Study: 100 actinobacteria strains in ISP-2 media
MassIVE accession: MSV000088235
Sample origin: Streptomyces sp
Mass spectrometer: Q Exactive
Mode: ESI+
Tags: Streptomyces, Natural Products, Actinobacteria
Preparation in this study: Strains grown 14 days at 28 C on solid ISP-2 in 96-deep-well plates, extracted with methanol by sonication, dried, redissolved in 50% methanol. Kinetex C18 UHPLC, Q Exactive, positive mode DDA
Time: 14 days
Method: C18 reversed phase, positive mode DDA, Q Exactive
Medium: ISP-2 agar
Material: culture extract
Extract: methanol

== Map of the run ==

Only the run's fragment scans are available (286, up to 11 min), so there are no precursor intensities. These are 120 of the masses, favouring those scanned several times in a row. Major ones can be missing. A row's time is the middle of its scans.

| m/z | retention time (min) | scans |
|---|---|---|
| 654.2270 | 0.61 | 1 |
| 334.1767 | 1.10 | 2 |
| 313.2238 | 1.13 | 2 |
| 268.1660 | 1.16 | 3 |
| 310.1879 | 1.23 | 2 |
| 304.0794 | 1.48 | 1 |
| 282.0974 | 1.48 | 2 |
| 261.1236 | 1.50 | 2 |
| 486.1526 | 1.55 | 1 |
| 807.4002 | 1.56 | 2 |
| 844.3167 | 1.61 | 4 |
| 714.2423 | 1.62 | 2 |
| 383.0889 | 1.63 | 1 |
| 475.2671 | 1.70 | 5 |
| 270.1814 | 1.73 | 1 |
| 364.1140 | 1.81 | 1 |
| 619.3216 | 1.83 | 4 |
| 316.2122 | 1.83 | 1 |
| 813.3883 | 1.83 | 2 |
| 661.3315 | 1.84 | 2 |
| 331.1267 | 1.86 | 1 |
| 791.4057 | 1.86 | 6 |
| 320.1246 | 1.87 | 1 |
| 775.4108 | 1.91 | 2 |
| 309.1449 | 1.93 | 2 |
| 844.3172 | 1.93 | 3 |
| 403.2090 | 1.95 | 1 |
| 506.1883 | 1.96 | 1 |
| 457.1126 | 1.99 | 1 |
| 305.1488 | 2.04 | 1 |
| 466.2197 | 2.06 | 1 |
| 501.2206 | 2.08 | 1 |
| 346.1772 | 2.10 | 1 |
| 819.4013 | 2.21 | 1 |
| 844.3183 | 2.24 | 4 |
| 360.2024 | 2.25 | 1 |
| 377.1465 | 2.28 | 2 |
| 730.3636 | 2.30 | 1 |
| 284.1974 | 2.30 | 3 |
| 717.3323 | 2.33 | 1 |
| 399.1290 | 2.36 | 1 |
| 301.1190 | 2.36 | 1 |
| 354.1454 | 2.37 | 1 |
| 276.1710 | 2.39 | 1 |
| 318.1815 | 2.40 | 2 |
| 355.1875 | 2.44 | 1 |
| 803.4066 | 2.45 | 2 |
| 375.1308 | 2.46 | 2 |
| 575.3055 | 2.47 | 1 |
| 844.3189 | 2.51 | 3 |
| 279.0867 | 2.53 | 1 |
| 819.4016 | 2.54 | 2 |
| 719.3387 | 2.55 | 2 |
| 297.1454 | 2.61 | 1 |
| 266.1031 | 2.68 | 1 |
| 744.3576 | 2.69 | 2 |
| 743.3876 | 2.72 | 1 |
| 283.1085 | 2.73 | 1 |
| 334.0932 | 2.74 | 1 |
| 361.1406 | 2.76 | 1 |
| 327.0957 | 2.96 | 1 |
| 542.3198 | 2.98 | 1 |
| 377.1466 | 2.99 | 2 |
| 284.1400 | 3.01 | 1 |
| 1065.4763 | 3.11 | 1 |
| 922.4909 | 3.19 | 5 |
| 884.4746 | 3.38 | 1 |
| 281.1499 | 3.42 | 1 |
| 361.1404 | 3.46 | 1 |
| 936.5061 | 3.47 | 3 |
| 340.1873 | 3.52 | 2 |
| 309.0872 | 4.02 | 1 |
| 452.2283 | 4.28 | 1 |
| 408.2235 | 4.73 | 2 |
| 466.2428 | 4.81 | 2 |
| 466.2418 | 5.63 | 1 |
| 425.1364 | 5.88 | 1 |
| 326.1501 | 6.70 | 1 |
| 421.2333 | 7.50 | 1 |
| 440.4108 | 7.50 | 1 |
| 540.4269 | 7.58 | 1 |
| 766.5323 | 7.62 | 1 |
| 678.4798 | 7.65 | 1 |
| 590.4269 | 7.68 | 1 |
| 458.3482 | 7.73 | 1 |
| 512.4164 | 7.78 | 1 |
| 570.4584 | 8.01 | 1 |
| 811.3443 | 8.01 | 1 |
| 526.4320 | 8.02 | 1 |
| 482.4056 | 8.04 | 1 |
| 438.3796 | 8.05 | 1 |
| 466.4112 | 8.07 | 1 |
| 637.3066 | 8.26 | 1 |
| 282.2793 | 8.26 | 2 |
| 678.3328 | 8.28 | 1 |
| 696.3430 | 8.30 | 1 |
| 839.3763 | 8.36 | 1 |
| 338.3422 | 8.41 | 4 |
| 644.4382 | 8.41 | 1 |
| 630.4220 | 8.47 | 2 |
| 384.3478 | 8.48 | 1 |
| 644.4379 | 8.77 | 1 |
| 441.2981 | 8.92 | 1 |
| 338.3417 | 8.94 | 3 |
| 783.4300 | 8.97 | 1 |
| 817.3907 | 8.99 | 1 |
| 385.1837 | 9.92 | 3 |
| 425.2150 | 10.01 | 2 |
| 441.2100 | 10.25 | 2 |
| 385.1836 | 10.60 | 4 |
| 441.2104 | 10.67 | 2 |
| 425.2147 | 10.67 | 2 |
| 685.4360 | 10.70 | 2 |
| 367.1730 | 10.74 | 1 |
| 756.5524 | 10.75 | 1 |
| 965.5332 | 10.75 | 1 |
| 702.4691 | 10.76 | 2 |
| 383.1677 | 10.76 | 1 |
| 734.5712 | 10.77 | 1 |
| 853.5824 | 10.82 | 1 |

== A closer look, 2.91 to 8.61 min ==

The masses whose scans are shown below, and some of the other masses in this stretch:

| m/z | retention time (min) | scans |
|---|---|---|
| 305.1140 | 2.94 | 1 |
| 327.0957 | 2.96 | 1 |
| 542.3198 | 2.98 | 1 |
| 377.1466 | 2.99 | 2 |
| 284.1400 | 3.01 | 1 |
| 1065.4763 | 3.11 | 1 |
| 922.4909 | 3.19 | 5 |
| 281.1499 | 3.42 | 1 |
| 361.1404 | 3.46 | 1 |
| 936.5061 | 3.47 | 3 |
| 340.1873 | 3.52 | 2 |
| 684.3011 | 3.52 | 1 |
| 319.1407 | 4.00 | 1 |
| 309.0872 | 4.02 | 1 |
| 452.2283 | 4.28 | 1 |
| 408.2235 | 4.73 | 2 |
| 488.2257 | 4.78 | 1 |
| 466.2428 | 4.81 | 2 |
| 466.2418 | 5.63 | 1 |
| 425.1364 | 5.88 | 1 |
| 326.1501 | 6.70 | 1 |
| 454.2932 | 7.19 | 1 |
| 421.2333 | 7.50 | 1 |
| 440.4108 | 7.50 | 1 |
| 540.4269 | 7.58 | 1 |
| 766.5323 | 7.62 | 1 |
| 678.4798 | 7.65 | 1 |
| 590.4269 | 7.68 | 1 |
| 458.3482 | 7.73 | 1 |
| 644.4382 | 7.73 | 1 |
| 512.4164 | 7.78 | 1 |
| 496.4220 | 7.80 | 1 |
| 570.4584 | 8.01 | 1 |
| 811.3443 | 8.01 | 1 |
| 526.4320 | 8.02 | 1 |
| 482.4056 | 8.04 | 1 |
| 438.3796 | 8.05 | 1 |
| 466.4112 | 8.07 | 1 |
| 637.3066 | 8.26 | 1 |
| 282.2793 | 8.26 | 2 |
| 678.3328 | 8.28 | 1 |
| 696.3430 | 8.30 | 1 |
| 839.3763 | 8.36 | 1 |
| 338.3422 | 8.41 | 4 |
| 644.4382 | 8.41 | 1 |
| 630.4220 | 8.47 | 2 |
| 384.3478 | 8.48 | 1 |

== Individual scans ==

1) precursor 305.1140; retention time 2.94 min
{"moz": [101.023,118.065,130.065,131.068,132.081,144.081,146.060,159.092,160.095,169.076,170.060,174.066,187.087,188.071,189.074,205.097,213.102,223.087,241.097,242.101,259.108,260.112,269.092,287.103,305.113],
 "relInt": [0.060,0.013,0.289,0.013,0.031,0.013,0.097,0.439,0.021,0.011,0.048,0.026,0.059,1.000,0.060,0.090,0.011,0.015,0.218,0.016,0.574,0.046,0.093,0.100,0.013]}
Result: C15H16N2O5, seen as [M+H]+. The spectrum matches 2-(3-carboxypropanoylamino)-3-indol-3-ylpropanoic acid, O=C(O)CCC(=O)NC(Cc1c[nH]c2ccccc12)C(=O)O (MSI level 2). Belongs to Organic acids and derivatives / Carboxylic acids and derivatives.
Annotated peaks: 305.113 = C15H17N2O5+ precursor; 287.103 = C15H15N2O4+ (H2O lost); 269.092 = C15H13N2O3+ (2 H2O lost); 259.108 = C14H15N2O3+ (CH2O2 lost); 241.097 = C14H13N2O2+ (CH2O2 + H2O lost); 223.087 = C14H11N2O+; 205.097 = C11H13N2O2+ (piece *NC(Cc1c[nH]c2ccccc12)C(=O)O); 188.071 = C11H10NO2+ (piece *C(Cc1c[nH]c2ccccc12)C(=O)O); 187.087 = C11H11N2O+; 170.060 = C11H8NO+; 159.092 = C10H11N2+ tryptophan immonium; 146.060 = C9H8NO+; 144.081 = C10H10N+; 132.081 = C9H10N+ (piece *Cc1c[nH]c2ccccc12); 130.065 = C9H8N+ indolylmethyl (quinolinium); 101.023 = C4H5O3+ (piece *C(=O)CCC(=O)O)

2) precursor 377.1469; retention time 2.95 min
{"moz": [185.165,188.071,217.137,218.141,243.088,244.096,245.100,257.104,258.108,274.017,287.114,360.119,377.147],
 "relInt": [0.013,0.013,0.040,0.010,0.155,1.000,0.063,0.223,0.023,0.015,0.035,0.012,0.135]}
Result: [M+H]+ of C17H20N4O6; best candidate, uncertain: Riboflavin, Cc1cc2nc3c(=O)[nH]c(=O)nc-3n(CC(O)C(O)C(O)CO)c2cc1C. A better scan would help confirm this.
Annotated peaks: 377.147 = C17H21N4O6+ precursor; 257.104 = C13H13N4O2+; 244.096 = C14H14NO3+; 243.088 = C12H11N4O2+
Structure candidates for C17H20N4O6 [M+H]+, most likely first: Riboflavin, Cc1cc2nc3c(=O)[nH]c(=O)nc-3n(CC(O)C(O)C(O)CO)c2cc1C 62%; something else 38%

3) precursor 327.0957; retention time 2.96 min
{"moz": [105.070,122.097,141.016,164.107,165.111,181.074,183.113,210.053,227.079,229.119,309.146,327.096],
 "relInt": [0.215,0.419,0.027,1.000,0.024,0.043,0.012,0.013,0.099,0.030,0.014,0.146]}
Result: Appears at about the same time as scan 1, and the two masses fit one molecule, C15H16N2O5, as [M+H]+ there and [M+Na]+ here. Likely 2-(3-carboxypropanoylamino)-3-indol-3-ylpropanoic acid, O=C(O)CCC(=O)NC(Cc1c[nH]c2ccccc12)C(=O)O (C15H16N2O5, [M+Na]+). Class: Carboxylic acids and derivatives. Another ion of the same compound would help confirm this.
Annotated peaks: 327.096 = C15H16N2NaO5+ precursor; 227.079 = C11H12N2NaO2+; 181.074 = C10H10N2Na+; 164.107 = C10H14NO+; 122.097 = C8H12N+; 105.070 = C8H9+

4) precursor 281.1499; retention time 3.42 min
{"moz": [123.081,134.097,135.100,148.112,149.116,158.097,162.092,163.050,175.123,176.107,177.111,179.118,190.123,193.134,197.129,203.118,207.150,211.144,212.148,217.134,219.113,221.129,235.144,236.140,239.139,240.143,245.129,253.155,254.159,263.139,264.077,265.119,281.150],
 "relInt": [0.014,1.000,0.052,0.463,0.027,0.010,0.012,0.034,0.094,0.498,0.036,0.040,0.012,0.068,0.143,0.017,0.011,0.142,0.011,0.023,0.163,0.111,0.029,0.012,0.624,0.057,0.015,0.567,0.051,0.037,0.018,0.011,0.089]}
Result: C14H21N2O4+; most likely C14H20N2O4 as [M+H]+. No structure assigned. Class: Carboxylic acids and derivatives.
Annotated peaks: 281.150 = C14H21N2O4+ precursor; 253.155 = C13H21N2O3+ (CO lost); 239.139 = C12H19N2O3+ (C2H2O lost); 221.129 = C12H17N2O2+ (C2H4O2 lost); 219.113 = C12H15N2O2+ (C2H6O2 lost); 211.144 = C11H19N2O2+ (C3H2O2 lost); 197.129 = C10H17N2O2+ (C4H4O2 lost); 193.134 = C11H17N2O+ (C3H4O3 lost); 179.118 = C10H15N2O+; 176.107 = C11H14NO+; 175.123 = C11H15N2+; 148.112 = C10H14N+; 134.097 = C9H12N+
Structure candidates for C14H20N2O4 [M+H]+, most likely first: CC(=O)NC(CCCCn1c(C)ccc1C=O)C(=O)O (in silico) 14%; CC(=O)NC1C=CC(CCC(NC(C)=O)C(=O)O)C=C1 9%; CC(=O)NC(CCCCn1cccc1C(C)=O)C(=O)O (in silico) 4%; something else 73%

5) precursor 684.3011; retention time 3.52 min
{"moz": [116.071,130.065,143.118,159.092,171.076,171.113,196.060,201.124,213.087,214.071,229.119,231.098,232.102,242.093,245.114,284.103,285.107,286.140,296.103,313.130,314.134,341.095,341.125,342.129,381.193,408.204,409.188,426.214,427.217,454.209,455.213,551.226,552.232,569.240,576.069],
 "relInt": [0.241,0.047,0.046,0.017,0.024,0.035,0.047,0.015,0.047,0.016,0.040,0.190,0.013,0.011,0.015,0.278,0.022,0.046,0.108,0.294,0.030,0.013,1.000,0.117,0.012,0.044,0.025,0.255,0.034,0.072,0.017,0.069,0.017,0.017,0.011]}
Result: C32H42N7O10+; most likely C32H41N7O10 as [M+H]+. No structure assigned. Class: Polypeptides.
Annotated peaks: 341.125 = C17H17N4O4+; 296.103 = C16H14N3O3+; 284.103 = C15H14N3O3+; 196.060 = C9H10NO4+; 143.118 = C7H15N2O+; 130.065 = C9H8N+; 116.071 = C5H10NO2+

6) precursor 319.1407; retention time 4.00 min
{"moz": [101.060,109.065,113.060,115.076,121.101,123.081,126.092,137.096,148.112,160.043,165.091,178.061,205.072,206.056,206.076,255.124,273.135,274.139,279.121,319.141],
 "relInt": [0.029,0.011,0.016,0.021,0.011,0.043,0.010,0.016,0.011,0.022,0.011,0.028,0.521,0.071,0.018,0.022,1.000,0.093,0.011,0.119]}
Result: C15H19N4O4+; most likely C15H18N4O4 as [M+H]+. No structure assigned. Class: Carboxylic acids and derivatives.
Annotated peaks: 319.141 = C15H19N4O4+ precursor; 273.135 = C14H17N4O2+ (CH2O2 lost); 206.056 = C9H8N3O3+; 205.072 = C9H9N4O2+; 123.081 = C8H11O+
Structure candidates for C15H18N4O4 [M+H]+, most likely first: CCC(C)C(NC(=O)c1ccc2nc(C)[nH]c(=O)c2n1)C(=O)O (in silico) 15%; something else 85%

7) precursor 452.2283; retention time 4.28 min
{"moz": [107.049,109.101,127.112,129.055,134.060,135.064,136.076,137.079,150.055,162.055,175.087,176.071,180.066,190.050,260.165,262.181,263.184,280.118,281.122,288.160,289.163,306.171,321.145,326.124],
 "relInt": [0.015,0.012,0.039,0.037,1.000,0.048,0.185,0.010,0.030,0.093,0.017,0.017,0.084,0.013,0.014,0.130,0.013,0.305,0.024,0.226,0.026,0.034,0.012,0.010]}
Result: Formula candidates: C23H34NO8+, score 0.83. Top candidate: [M+NH4]+ of C23H30O8. Under C23H34NO8+: assigned product ions: 288.160 C17H22NO3+, 280.118 C14H18NO5+, 262.181 C16H24NO2+, 180.066 C9H10NO3+, 162.055 C9H8NO2+.

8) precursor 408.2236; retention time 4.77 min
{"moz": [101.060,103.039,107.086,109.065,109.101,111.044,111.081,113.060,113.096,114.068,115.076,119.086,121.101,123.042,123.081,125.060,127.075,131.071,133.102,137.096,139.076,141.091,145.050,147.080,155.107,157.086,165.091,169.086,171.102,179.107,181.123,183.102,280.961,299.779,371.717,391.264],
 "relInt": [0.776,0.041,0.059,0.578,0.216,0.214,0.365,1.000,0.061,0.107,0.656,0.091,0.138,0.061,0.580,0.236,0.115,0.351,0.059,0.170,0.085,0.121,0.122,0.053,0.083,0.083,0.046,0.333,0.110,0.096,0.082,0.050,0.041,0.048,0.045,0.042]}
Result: C18H34NO9+; most likely C18H30O9 as [M+NH4]+. No structure assigned.
Annotated peaks: 183.102 = C10H15O3+; 181.123 = C11H17O2+; 179.107 = C11H15O2+; 171.102 = C9H15O3+; 169.086 = C9H13O3+; 165.091 = C10H13O2+; 157.086 = C8H13O3+; 155.107 = C9H15O2+; 147.080 = C10H11O+; 145.050 = C6H9O4+; 141.091 = C8H13O2+; 139.076 = C8H11O2+; 137.096 = C9H13O+; 133.102 = C10H13+; 131.071 = C6H11O3+; 127.075 = C7H11O2+; 125.060 = C7H9O2+; 123.081 = C8H11O+; 121.101 = C9H13+; 119.086 = C9H11+; 115.076 = C6H11O2+; 113.096 = C7H13O+; 113.060 = C6H9O2+; 111.081 = C7H11O+; 111.044 = C6H7O2+; 109.101 = C8H13+; 109.065 = C7H9O+; 107.086 = C8H11+; 103.039 = C4H7O3+; 101.060 = C5H9O2+

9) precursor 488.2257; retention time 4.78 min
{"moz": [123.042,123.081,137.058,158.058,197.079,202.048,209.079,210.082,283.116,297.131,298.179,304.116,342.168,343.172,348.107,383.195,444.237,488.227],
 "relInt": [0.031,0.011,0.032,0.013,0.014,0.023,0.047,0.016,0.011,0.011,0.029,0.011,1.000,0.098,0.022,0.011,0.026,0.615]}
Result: C24H35NNaO8+; most likely C24H35NO8 as [M+Na]+. No structure assigned. Another ion of the same compound would help confirm this.
Annotated peaks: 488.227 = C24H35NNaO8+ precursor; 342.168 = C18H25NNaO4+; 209.079 = C9H14NaO4+

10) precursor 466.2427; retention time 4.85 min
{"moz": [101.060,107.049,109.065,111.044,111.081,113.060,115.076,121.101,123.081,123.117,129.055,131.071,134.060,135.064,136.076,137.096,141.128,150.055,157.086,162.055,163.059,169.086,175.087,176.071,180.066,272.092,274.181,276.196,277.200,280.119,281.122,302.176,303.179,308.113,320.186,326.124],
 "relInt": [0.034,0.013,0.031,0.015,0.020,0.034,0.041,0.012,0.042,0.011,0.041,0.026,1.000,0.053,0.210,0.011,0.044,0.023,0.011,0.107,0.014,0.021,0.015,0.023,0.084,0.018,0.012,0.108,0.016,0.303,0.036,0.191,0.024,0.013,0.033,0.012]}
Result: Appears at about the same time as scan 9, and together they fit one molecule, C24H35NO8, as [M+Na]+ there and [M+H]+ here. That would make the ion C24H36NO8+.
Annotated peaks: 302.176 = C18H24NO3+; 280.119 = C14H18NO5+; 276.196 = C17H26NO2+; 180.066 = C9H10NO3+; 162.055 = C9H8NO2+; 141.128 = C9H17O+; 136.076 = C8H10NO+; 134.060 = C8H8NO+; 129.055 = C6H9O3+; 123.081 = C8H11O+; 115.076 = C6H11O2+

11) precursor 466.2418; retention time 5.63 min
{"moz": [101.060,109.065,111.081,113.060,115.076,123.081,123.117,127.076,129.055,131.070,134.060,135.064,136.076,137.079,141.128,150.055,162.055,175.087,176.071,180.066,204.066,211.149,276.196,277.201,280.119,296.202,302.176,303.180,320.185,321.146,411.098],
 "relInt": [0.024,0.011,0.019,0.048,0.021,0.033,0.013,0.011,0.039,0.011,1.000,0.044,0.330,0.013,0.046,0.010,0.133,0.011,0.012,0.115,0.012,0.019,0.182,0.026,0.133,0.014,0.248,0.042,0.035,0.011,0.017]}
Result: C24H36NO8+; most likely C24H35NO8 as [M+H]+. No structure assigned.
Annotated peaks: 302.176 = C18H24NO3+; 280.119 = C14H18NO5+; 276.196 = C17H26NO2+; 180.066 = C9H10NO3+; 162.055 = C9H8NO2+; 141.128 = C9H17O+; 136.076 = C8H10NO+; 134.060 = C8H8NO+; 113.060 = C6H9O2+

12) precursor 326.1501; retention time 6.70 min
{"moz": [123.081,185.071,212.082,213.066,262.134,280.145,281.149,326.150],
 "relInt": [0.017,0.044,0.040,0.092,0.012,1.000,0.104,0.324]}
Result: C18H20N3O3+; most likely C18H19N3O3 as [M+H]+. No structure assigned.
Annotated peaks: 326.150 = C18H20N3O3+ precursor; 280.145 = C17H18N3O+ (CH2O2 lost); 213.066 = C12H9N2O2+; 185.071 = C11H9N2O+
Structure candidates for C18H19N3O3 [M+H]+, most likely first: CC(C)CC(NC(=O)c1cc2c(cn1)[nH]c1ccccc12)C(=O)O 9%; CCC(C)C(NC(=O)c1cc2c(cn1)[nH]c1ccccc12)C(=O)O 5%; something else 86%

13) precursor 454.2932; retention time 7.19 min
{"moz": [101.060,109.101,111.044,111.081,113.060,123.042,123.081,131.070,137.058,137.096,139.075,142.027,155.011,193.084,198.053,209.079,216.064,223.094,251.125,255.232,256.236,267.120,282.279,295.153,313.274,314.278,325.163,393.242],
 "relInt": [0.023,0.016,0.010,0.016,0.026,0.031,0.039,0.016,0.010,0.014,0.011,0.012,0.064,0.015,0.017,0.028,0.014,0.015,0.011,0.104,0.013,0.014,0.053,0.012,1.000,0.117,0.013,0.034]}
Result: Fragments are those of a lysophosphatidylethanolamine. Mass fits LPE 16:0, C21H44NO7P, as [M+H]+.
Annotated peaks: 313.274 = C19H37O3+; 282.279 = C18H36NO+; 255.232 = C16H31O2+; 155.011 = C3H8O5P+

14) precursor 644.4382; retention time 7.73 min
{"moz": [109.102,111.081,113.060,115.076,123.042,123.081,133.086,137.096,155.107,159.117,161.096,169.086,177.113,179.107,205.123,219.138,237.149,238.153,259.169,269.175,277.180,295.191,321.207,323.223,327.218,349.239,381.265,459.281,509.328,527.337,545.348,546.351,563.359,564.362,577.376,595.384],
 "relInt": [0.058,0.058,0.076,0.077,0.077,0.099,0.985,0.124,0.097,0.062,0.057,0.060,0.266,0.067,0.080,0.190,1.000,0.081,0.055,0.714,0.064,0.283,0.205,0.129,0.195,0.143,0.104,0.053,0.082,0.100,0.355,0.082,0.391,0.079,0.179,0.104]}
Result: Formula candidates: C34H62NO10+, score 0.49. Small ions: 159.117 C12H15+, 155.107 C9H15O2+, 137.096 C9H13O+, 133.086 C6H13O3+, 123.081 C8H11O+, 115.076 C6H11O2+, 113.060 C6H9O2+, 111.081 C7H11O+, 109.102 C8H13+. Often a marker: 133.086 (polyethylene glycol unit); isomers are possible.

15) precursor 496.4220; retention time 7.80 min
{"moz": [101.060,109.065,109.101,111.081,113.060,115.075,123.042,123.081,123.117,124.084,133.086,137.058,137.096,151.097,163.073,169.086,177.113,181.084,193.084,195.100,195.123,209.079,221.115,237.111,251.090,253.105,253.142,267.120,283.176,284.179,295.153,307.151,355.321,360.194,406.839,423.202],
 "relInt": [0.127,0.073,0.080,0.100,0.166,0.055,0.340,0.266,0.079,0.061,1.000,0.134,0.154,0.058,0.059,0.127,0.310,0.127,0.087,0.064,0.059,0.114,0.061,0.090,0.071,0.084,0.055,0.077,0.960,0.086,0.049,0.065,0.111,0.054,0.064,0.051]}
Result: Small ions: 137.096 C9H13O+, 133.086 C6H13O3+, 123.117 C9H15+, 123.081 C8H11O+, 115.075 C6H11O2+, 113.060 C6H9O2+, 111.081 C7H11O+, 109.101 C8H13+, 109.065 C7H9O+, 101.060 C5H9O2+. Often a marker: 133.086 (polyethylene glycol unit); isomers are possible.

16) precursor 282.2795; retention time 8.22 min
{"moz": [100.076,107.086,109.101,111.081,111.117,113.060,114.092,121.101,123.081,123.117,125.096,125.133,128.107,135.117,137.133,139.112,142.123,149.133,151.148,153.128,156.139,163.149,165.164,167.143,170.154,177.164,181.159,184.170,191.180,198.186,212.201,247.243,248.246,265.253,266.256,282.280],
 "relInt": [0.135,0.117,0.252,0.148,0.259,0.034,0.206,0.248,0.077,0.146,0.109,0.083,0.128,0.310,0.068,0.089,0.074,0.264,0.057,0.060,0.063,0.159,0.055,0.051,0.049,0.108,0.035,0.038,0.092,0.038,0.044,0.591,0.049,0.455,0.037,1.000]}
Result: A weak lead: FA 18:1 amide, C18H35NO, [M+H]+.
Annotated peaks: 282.280 = C18H36NO+ precursor; 265.253 = C18H33O+ (NH3 lost); 247.243 = C18H31+ (H2O + NH3 lost); 212.201 = C13H26NO+ (C5H10 lost); 198.186 = C12H24NO+ (C6H12 lost); 184.170 = C11H22NO+ (C7H14 lost); 181.159 = C12H21O+; 170.154 = C10H20NO+; 167.143 = C11H19O+; 165.164 = C12H21+; 156.139 = C9H18NO+; 153.128 = C10H17O+; 151.148 = C11H19+; 149.133 = C11H17+; 142.123 = C8H16NO+; 139.112 = C9H15O+; 137.133 = C10H17+; 135.117 = C10H15+; 128.107 = C7H14NO+; 125.133 = C9H17+; 125.096 = C8H13O+; 123.117 = C9H15+; 123.081 = C8H11O+; 121.101 = C9H13+; 114.092 = C6H12NO+; 111.117 = C8H15+; 111.081 = C7H11O+; 109.101 = C8H13+; 107.086 = C8H11+; 100.076 = C5H10NO+

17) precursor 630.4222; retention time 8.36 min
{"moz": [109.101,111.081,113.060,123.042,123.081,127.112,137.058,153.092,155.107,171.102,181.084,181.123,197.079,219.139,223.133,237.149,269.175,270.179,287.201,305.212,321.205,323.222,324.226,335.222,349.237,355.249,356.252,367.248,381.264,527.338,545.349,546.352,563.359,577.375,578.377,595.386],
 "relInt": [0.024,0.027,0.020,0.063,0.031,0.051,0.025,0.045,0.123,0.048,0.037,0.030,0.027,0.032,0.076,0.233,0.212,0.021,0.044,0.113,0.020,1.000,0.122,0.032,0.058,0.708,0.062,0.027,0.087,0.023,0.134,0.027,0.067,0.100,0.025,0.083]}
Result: Small ions: 155.107 C9H15O2+, 127.112 C8H15O+.

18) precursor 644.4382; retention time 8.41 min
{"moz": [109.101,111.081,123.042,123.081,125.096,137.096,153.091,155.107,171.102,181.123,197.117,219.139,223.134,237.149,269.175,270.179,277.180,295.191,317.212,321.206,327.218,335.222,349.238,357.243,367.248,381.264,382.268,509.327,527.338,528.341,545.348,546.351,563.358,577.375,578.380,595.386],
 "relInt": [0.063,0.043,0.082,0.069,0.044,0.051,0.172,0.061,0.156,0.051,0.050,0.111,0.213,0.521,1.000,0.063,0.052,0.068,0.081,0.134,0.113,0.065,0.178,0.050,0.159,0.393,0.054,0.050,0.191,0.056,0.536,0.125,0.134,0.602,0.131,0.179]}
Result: Formula candidates: C34H62NO10+, score 0.53. Top candidate: [M+NH4]+ of C34H58O10. Under C34H62NO10+: peaks explained: 595.386 C33H55O9+, 577.375 C33H53O8+, 563.358 C32H51O8+, 545.348 C32H49O7+, 527.338 C32H47O6+, 381.264 C22H37O5+, 367.248 C21H35O5+, 349.238 C21H33O4+, 335.222 C20H31O4+, 327.218 C18H31O5+, 321.206 C19H29O4+, 317.212 C20H29O3+, 295.191 C17H27O4+, 277.180 C17H25O3+, 269.175 C15H25O4+, 237.149 C14H21O3+, 223.134 C13H19O3+, 219.139 C14H19O2+, 197.117 C11H17O3+, 181.123 C11H17O2+, 171.102 C9H15O3+, 155.107 C9H15O2+, 153.091 C9H13O2+, 137.096 C9H13O+, 125.096 C8H13O+, 123.081 C8H11O+, 111.081 C7H11O+, 109.101 C8H13+.

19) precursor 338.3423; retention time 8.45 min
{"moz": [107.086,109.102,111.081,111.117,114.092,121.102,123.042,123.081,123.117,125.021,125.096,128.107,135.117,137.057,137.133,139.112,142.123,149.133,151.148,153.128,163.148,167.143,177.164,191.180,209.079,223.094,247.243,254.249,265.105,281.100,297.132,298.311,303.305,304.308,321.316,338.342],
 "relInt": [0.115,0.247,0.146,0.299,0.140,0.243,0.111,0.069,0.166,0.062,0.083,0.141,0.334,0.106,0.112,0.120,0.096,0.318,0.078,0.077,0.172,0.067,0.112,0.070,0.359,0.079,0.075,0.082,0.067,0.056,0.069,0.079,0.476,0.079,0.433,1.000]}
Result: A weak lead: FA 22:1 amide, C22H43NO, [M+H]+.
Annotated peaks: 338.342 = C22H44NO+ precursor; 321.316 = C22H41O+ (NH3 lost); 303.305 = C22H39+ (H2O + NH3 lost); 298.311 = C19H40NO+ (C3H4 lost); 254.249 = C16H32NO+ (C6H12 lost); 177.164 = C13H21+; 167.143 = C11H19O+; 163.148 = C12H19+; 153.128 = C10H17O+; 151.148 = C11H19+; 149.133 = C11H17+; 142.123 = C8H16NO+; 139.112 = C9H15O+; 137.133 = C10H17+; 135.117 = C10H15+; 128.107 = C7H14NO+; 125.096 = C8H13O+; 123.117 = C9H15+; 123.081 = C8H11O+; 121.102 = C9H13+; 114.092 = C6H12NO+; 111.117 = C8H15+; 111.081 = C7H11O+; 109.102 = C8H13+; 107.086 = C8H11+

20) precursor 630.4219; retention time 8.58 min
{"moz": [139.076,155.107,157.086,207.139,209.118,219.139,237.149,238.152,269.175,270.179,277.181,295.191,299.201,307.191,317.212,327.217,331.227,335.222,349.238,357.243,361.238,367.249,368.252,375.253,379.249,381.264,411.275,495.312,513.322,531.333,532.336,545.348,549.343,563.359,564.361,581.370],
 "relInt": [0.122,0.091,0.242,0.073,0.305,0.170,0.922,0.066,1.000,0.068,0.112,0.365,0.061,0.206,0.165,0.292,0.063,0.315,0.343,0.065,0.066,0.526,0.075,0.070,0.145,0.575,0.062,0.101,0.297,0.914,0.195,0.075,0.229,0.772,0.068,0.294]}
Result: Formula candidates: C33H60NO10+, score 0.65. Top candidate: [M+NH4]+ of C33H56O10. Under C33H60NO10+: peaks explained: 581.370 C32H53O9+, 563.359 C32H51O8+, 549.343 C31H49O8+, 545.348 C32H49O7+, 531.333 C31H47O7+, 513.322 C31H45O6+, 411.275 C23H39O6+, 381.264 C22H37O5+, 379.249 C22H35O5+, 367.249 C21H35O5+, 349.238 C21H33O4+, 335.222 C20H31O4+, 331.227 C21H31O3+, 327.217 C18H31O5+, 317.212 C20H29O3+, 307.191 C18H27O4+, 299.201 C20H27O2+, 295.191 C17H27O4+, 277.181 C17H25O3+, 269.175 C15H25O4+, 237.149 C14H21O3+, 219.139 C14H19O2+, 209.118 C12H17O3+, 207.139 C13H19O2+, 157.086 C8H13O3+, 155.107 C9H15O2+, 139.076 C8H11O2+.

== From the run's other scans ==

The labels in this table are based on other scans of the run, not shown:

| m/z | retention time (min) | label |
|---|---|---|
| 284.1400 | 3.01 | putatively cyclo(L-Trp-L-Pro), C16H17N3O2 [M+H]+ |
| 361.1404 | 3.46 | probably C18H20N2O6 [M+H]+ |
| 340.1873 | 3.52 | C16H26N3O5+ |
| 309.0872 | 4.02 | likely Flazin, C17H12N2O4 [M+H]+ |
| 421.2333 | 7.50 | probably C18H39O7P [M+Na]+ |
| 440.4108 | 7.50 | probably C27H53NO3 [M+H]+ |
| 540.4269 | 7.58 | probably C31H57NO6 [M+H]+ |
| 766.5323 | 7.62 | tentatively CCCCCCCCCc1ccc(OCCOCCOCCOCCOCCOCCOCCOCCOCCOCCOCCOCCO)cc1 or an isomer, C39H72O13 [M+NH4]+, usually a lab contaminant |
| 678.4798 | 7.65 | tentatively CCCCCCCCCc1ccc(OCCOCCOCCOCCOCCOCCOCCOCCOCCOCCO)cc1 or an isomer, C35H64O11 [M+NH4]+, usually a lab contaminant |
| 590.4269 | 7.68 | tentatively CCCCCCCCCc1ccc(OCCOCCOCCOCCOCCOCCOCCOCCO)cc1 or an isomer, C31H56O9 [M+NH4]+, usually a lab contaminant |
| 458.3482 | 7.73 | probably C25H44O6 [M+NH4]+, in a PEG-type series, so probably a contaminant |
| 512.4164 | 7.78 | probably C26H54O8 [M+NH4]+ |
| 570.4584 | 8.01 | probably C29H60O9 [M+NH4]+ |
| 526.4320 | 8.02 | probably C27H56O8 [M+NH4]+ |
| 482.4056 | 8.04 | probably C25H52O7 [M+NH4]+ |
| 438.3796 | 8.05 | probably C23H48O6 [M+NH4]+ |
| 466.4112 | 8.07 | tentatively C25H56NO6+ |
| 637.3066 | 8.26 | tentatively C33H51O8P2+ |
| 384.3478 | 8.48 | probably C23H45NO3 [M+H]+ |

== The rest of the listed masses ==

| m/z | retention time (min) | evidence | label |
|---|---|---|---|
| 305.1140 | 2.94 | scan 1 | putatively 2-(3-carboxypropanoylamino)-3-indol-3-ylpropanoic acid, C15H16N2O5 [M+H]+ |
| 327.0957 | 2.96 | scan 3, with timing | probably [M+Na]+ of the molecule that gives 305.1140 (C15H16N2O5) |
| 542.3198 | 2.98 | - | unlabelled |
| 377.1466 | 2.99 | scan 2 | tentatively Riboflavin, C17H20N4O6 [M+H]+ |
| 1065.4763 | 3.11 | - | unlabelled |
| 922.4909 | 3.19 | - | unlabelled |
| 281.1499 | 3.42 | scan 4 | probably C14H20N2O4 [M+H]+ |
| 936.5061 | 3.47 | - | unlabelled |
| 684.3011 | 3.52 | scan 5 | probably C32H41N7O10 [M+H]+ |
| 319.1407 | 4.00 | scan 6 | probably C15H18N4O4 [M+H]+ |
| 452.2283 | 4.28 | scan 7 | unlabelled |
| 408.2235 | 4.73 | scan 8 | probably C18H30O9 [M+NH4]+ |
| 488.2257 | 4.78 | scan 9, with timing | probably [M+Na]+ of the molecule that gives 466.2428 (C24H35NO8) |
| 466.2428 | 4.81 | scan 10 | probably C24H35NO8 [M+H]+ |
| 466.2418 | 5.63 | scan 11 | probably C24H35NO8 [M+H]+ |
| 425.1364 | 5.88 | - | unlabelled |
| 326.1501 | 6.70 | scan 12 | probably C18H19N3O3 [M+H]+ |
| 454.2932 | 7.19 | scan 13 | LPE 16:0, C21H44NO7P [M+H]+ |
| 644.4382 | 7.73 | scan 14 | unlabelled |
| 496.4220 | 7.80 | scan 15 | unlabelled |
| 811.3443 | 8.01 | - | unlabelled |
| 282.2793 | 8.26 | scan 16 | tentatively FA 18:1 amide, C18H35NO [M+H]+, usually a lab contaminant |
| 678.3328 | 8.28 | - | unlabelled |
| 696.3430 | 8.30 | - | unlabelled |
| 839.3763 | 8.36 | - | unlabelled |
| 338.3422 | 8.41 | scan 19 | tentatively FA 22:1 amide, C22H43NO [M+H]+, usually a lab contaminant |
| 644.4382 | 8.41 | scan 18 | unlabelled |
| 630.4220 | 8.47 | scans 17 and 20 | unlabelled |

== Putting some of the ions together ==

- At 2.94 min, 2 masses probably come from one molecule, putatively 2-(3-carboxypropanoylamino)-3-indol-3-ylpropanoic acid (C15H16N2O5): 305.1140 [M+H]+ and 327.0957 [M+Na]+.
- At 4.81 min, 2 masses probably come from one molecule, C24H35NO8: 466.2428 [M+H]+ and 488.2257 [M+Na]+.